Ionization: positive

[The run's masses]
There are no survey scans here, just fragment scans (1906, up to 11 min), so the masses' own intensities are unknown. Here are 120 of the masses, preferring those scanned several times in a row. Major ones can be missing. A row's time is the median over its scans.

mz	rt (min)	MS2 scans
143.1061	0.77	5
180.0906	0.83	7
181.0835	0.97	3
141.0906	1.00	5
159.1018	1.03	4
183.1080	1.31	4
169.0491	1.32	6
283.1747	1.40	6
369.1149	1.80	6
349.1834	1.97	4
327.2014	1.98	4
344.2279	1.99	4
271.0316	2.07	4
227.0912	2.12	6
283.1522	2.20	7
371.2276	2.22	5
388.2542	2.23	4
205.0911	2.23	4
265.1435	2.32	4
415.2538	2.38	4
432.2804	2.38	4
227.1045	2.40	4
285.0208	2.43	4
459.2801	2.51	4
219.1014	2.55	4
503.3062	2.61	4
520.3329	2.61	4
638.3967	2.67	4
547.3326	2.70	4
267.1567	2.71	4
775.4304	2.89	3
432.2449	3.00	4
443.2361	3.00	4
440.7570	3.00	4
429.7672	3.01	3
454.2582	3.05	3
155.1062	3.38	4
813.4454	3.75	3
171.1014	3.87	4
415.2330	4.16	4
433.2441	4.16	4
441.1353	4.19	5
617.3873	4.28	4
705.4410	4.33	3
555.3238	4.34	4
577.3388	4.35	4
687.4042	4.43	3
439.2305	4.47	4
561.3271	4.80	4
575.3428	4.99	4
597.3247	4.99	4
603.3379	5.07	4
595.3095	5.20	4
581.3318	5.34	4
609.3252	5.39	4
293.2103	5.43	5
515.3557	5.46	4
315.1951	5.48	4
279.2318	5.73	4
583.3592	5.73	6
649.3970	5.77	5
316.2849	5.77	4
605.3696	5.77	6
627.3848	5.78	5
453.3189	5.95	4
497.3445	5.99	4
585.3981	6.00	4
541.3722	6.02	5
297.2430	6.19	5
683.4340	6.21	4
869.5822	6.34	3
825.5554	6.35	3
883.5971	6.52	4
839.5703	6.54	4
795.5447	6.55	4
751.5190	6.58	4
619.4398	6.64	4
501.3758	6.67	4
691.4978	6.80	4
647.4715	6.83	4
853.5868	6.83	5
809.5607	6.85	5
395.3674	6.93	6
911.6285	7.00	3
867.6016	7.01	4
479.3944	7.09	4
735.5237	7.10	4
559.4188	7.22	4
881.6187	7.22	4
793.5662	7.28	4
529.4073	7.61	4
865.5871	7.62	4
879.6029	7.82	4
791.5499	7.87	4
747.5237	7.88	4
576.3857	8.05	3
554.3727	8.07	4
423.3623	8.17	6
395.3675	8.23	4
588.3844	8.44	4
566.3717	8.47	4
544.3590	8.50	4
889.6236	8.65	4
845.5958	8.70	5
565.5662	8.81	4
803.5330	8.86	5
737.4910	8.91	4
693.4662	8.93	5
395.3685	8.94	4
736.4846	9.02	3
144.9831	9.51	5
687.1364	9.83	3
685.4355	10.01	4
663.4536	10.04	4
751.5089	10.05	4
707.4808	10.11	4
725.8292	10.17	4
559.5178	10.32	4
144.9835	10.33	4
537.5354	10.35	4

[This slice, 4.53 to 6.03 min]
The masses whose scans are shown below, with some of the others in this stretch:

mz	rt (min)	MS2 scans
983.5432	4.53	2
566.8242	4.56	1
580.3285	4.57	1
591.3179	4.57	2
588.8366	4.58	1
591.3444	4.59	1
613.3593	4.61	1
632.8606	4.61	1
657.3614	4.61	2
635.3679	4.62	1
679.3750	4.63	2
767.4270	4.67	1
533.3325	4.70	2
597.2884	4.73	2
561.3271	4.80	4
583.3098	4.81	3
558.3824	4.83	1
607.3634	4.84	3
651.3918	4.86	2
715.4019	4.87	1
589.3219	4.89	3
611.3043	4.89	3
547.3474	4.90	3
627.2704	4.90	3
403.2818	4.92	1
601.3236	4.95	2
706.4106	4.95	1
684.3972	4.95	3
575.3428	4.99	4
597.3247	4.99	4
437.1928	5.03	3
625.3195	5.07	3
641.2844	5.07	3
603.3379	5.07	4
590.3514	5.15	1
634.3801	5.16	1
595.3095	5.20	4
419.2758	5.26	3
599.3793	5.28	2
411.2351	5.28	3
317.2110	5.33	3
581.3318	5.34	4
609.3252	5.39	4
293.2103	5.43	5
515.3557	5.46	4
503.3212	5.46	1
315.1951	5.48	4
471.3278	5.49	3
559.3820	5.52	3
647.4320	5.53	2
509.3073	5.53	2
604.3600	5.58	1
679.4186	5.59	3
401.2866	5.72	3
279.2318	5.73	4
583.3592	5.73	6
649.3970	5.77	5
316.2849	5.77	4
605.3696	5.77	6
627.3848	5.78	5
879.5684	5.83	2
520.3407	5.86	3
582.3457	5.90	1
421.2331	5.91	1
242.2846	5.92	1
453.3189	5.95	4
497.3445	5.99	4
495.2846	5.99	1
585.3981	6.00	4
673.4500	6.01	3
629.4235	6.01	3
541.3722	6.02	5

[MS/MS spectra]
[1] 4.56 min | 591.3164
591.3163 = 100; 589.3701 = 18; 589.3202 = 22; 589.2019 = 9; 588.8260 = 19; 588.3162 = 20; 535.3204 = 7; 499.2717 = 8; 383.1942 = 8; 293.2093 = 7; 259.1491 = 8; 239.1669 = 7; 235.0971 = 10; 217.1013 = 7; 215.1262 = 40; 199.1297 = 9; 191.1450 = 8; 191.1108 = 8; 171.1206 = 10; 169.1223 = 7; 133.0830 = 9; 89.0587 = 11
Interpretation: Ion formula probably C30H48NaO10+. Another ion of the same compound would help confirm this.

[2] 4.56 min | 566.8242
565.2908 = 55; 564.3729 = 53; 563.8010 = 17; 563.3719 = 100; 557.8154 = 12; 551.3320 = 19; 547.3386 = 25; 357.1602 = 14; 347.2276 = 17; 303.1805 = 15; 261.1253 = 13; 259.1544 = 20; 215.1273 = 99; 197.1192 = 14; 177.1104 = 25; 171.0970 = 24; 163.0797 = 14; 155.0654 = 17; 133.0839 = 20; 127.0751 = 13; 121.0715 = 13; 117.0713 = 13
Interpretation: Fragments with one fitting formula: 127.0751 C7H11O2+.

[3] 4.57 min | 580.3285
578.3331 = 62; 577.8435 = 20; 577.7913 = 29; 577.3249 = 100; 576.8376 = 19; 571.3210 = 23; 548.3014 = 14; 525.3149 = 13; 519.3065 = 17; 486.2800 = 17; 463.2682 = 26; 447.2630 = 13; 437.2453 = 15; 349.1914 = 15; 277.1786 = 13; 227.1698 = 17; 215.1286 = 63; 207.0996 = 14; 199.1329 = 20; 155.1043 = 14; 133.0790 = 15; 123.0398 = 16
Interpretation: Mass differences fit CH4O to 548.3014.

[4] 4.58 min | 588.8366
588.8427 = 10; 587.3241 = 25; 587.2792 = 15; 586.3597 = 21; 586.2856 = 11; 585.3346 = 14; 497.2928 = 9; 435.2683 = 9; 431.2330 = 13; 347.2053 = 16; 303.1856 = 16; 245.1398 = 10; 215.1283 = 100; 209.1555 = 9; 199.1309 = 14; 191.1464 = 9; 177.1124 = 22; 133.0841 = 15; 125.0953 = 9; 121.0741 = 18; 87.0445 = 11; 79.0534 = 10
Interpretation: Fragments with one fitting formula: 87.0445 C4H7O2+, 79.0534 C6H7+.

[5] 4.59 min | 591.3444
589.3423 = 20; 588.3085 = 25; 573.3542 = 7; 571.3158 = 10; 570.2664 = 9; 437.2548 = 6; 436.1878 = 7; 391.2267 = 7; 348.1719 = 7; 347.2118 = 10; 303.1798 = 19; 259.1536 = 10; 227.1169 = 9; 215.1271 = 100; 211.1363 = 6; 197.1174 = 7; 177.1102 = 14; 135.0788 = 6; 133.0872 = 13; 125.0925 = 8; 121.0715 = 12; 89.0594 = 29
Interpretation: Fragments with one fitting formula: 89.0594 C4H9O2+. Commonly read as 89.0594 (polyethylene glycol unit), though other structures fit.

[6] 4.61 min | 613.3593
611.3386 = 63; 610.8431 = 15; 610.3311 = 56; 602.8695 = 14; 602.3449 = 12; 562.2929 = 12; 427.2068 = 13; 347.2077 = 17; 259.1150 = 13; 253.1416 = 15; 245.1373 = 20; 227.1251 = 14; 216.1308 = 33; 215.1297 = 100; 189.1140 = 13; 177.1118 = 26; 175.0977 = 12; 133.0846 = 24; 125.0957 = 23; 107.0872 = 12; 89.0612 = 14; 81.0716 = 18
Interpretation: Fragments with one fitting formula: 125.0957 C8H13O+.

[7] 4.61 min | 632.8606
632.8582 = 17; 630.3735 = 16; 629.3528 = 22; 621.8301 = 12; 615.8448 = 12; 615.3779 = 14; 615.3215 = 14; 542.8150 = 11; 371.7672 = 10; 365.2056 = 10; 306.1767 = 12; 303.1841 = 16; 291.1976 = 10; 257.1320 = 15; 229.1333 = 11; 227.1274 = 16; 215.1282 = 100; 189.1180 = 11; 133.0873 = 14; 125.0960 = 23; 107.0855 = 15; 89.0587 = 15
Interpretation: Fragments with one fitting formula: 125.0960 C8H13O+, 107.0855 C8H11+.

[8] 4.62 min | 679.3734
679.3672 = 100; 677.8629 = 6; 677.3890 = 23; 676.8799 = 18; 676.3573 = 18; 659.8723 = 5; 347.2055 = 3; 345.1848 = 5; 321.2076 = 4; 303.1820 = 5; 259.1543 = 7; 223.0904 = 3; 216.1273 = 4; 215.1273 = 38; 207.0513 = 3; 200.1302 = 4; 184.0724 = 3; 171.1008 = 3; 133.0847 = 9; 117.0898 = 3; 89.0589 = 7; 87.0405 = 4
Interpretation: Fragments with one fitting formula: 89.0589 C4H9O2+. Commonly read as 89.0589 (polyethylene glycol unit), though other structures fit.

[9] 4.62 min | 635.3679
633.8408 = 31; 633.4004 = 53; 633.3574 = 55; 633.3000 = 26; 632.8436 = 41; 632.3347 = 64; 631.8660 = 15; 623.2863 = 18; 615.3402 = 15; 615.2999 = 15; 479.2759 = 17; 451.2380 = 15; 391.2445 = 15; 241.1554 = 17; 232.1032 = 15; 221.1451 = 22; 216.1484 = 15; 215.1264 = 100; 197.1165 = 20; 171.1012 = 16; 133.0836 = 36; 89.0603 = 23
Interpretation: Fragments with one fitting formula: 171.1012 C9H15O3+, 89.0603 C4H9O2+. Commonly read as 89.0603 (polyethylene glycol unit), though other structures fit.

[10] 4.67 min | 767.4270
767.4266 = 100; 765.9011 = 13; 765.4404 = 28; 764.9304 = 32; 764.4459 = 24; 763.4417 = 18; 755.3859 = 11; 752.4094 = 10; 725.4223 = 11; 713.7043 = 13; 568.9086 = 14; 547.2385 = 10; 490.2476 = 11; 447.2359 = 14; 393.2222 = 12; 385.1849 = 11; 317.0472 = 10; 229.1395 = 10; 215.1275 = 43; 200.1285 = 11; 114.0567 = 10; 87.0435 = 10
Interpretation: Fragments with one fitting formula: 87.0435 C4H7O2+.

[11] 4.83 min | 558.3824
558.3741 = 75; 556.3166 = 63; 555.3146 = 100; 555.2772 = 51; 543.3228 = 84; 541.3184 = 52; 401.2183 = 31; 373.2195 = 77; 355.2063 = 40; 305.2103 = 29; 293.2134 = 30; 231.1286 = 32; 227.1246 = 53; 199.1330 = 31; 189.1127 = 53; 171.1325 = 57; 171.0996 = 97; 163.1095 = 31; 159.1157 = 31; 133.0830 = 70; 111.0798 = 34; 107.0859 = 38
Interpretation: Composition C26H56NO11+; not identified further. A better scan would help confirm this. Some main peaks are unassigned, so the spectrum may be mixed.

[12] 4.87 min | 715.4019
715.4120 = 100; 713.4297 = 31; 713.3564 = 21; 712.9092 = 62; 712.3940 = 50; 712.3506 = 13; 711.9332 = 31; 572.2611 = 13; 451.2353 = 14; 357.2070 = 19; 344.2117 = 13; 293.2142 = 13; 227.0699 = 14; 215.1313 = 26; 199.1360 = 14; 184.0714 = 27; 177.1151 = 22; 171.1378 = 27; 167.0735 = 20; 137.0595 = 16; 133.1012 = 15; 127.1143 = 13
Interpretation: Fragments with one fitting formula: 171.1378 C10H19O2+, 133.1012 C10H13+.

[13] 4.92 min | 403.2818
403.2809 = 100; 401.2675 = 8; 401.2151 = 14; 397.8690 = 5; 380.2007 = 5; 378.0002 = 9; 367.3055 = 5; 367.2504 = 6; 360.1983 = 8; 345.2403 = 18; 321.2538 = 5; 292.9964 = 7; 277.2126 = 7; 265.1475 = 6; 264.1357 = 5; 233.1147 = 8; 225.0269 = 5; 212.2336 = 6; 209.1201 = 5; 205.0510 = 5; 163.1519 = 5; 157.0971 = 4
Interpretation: Mass differences fit HCl to 367.3055. Fragments with one fitting formula: 157.0971 C7H13N2O2+.

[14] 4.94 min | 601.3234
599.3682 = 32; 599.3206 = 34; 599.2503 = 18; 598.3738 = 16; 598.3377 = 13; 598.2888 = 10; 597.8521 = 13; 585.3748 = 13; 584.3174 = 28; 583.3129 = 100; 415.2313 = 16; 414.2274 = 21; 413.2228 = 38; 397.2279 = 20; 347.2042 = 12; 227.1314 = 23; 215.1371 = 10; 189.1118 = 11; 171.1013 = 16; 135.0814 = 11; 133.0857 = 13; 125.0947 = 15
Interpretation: Composition C30H49O12+; not identified further. A better scan would help confirm this.

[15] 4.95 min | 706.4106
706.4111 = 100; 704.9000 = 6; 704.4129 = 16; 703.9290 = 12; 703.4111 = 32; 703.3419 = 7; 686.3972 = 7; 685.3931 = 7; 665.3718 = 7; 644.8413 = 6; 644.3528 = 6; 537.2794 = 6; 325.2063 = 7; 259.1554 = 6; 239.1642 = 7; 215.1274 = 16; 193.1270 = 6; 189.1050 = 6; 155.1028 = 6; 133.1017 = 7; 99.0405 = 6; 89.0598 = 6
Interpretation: Fragments with one fitting formula: 133.1017 C10H13+, 89.0598 C4H9O2+. Commonly read as 89.0598 (polyethylene glycol unit), though other structures fit.

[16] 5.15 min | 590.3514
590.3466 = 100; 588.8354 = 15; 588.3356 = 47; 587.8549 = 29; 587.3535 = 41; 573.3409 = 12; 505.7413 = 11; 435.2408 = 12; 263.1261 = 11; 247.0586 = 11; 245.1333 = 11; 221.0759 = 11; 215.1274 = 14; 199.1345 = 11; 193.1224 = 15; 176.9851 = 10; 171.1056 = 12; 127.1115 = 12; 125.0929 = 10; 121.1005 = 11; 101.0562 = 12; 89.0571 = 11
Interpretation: Fragments with one fitting formula: 127.1115 C8H15O+, 121.1005 C9H13+.

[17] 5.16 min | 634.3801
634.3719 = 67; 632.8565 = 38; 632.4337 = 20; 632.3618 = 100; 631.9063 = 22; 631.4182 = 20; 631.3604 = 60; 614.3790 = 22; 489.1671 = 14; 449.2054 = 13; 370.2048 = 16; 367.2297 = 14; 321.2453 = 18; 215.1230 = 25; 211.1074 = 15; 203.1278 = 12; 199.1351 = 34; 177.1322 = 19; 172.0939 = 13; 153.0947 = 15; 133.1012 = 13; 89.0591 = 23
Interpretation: Fragments with one fitting formula: 133.1012 C10H13+, 89.0591 C4H9O2+. Commonly read as 89.0591 (polyethylene glycol unit), though other structures fit.

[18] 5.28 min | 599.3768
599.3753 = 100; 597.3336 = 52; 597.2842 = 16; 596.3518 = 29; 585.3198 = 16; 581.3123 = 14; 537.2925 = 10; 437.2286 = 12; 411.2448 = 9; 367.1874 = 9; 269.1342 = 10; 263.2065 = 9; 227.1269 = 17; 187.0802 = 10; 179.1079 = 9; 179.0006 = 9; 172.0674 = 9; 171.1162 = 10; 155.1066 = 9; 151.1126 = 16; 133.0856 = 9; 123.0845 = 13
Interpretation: Fragments with one fitting formula: 171.1162 C13H15+, 155.1066 C9H15O2+, 133.0856 C6H13O3+. Commonly read as 133.0856 (polyethylene glycol unit), though other structures fit.

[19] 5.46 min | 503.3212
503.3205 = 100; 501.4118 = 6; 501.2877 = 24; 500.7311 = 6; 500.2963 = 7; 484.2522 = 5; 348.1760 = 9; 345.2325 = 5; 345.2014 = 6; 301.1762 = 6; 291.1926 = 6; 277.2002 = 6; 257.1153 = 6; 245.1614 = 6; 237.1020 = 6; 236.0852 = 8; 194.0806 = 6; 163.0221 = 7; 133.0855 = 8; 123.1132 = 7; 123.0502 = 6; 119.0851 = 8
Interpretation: Fragments with one fitting formula: 133.0855 C6H13O3+, 119.0851 C9H11+. Commonly read as 133.0855 (polyethylene glycol unit), though other structures fit.

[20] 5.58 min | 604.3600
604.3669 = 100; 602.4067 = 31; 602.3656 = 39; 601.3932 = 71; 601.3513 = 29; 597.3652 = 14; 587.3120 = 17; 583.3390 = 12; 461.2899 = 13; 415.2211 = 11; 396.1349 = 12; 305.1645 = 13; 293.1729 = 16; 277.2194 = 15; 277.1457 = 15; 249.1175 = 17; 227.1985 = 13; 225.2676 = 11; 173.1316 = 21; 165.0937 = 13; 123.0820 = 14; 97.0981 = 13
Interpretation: Fragments with one fitting formula: 173.1316 C13H17+.

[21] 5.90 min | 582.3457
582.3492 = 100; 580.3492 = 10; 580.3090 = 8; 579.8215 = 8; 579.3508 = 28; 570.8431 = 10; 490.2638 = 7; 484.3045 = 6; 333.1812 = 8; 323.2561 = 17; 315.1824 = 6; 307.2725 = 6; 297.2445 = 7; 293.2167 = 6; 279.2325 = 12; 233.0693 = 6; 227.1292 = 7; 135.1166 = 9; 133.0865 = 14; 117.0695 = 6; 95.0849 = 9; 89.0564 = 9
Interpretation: Fragments with one fitting formula: 135.1166 C10H15+, 117.0695 C9H9+, 95.0849 C7H11+.

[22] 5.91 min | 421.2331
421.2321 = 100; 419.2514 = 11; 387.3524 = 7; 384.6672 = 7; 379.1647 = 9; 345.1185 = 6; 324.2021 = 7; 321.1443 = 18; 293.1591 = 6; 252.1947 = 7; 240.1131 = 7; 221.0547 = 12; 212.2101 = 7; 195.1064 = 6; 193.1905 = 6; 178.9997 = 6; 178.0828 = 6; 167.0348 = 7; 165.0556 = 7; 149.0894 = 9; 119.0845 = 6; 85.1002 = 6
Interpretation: Ion formula probably C22H33N2O6+.

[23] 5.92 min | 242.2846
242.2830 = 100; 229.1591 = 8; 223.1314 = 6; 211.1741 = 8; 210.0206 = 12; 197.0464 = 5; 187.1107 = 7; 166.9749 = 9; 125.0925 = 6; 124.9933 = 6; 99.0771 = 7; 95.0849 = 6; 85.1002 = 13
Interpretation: Composition C16H36N+; not identified further.

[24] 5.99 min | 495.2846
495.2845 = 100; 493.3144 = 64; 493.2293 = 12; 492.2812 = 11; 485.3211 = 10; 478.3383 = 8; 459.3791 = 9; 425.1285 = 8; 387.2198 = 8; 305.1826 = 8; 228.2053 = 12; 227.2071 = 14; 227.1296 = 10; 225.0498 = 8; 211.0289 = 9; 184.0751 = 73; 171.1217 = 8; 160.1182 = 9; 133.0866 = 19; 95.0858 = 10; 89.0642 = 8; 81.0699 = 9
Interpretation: Fragments with one fitting formula: 95.0858 C7H11+, 81.0699 C6H9+.

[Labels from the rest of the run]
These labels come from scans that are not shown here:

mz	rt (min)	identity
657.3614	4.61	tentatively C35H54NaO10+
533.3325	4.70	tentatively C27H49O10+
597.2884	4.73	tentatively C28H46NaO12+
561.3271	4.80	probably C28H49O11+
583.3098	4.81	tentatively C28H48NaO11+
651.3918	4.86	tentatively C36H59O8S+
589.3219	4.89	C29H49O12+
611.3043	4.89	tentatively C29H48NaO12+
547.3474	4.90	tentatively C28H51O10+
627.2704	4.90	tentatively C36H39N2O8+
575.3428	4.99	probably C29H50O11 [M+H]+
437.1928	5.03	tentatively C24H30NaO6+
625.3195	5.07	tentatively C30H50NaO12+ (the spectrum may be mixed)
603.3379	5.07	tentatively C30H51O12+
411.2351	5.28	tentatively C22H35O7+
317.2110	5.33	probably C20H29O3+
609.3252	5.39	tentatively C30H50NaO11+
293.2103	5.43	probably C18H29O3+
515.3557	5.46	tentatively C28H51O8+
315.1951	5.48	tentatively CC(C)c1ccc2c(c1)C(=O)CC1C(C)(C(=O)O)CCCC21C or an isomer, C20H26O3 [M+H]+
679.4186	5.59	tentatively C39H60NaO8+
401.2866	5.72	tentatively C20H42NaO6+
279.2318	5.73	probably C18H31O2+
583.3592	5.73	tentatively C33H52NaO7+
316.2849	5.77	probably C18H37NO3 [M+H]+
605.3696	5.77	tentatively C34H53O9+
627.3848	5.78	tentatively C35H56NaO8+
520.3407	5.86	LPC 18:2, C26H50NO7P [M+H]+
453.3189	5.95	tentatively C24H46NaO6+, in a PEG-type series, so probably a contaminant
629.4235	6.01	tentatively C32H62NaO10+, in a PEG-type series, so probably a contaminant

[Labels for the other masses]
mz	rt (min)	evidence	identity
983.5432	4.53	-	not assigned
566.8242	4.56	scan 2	not assigned
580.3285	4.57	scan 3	not assigned
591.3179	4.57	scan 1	tentatively C30H48NaO10+
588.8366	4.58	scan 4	not assigned
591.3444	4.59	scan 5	not assigned
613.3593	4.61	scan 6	not assigned
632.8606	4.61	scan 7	not assigned
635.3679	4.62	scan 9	not assigned
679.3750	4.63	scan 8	not assigned
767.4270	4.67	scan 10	not assigned
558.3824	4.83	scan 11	probably C26H56NO11+ (the spectrum may be mixed)
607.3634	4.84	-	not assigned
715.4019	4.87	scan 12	not assigned
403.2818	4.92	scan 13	not assigned
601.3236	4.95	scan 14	probably C30H49O12+
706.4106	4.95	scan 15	not assigned
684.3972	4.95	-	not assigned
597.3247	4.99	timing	probably [M+Na]+ of the molecule that gives 575.3428 (C29H50O11)
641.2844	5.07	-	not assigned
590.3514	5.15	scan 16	not assigned
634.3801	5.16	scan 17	not assigned
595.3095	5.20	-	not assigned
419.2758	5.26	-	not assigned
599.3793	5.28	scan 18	not assigned
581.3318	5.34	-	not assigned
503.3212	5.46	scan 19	not assigned
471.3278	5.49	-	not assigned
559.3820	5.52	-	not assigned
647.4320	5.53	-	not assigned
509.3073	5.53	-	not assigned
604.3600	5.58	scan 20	not assigned
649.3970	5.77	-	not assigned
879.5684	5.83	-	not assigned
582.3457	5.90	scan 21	not assigned
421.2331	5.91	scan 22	tentatively C22H33N2O6+
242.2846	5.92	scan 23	probably C16H36N+
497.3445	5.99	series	probably an ethoxylated polymer, one of a series with steps of C2H4O
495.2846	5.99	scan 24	not assigned
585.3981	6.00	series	probably an ethoxylated polymer, one of a series with steps of C2H4O
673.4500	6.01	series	probably an ethoxylated polymer, one of a series with steps of C2H4O
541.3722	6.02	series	probably an ethoxylated polymer, one of a series with steps of C2H4O

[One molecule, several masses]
- At 4.99 min, 2 masses probably come from one molecule, C29H50O11: 575.3428 [M+H]+ and 597.3247 [M+Na]+.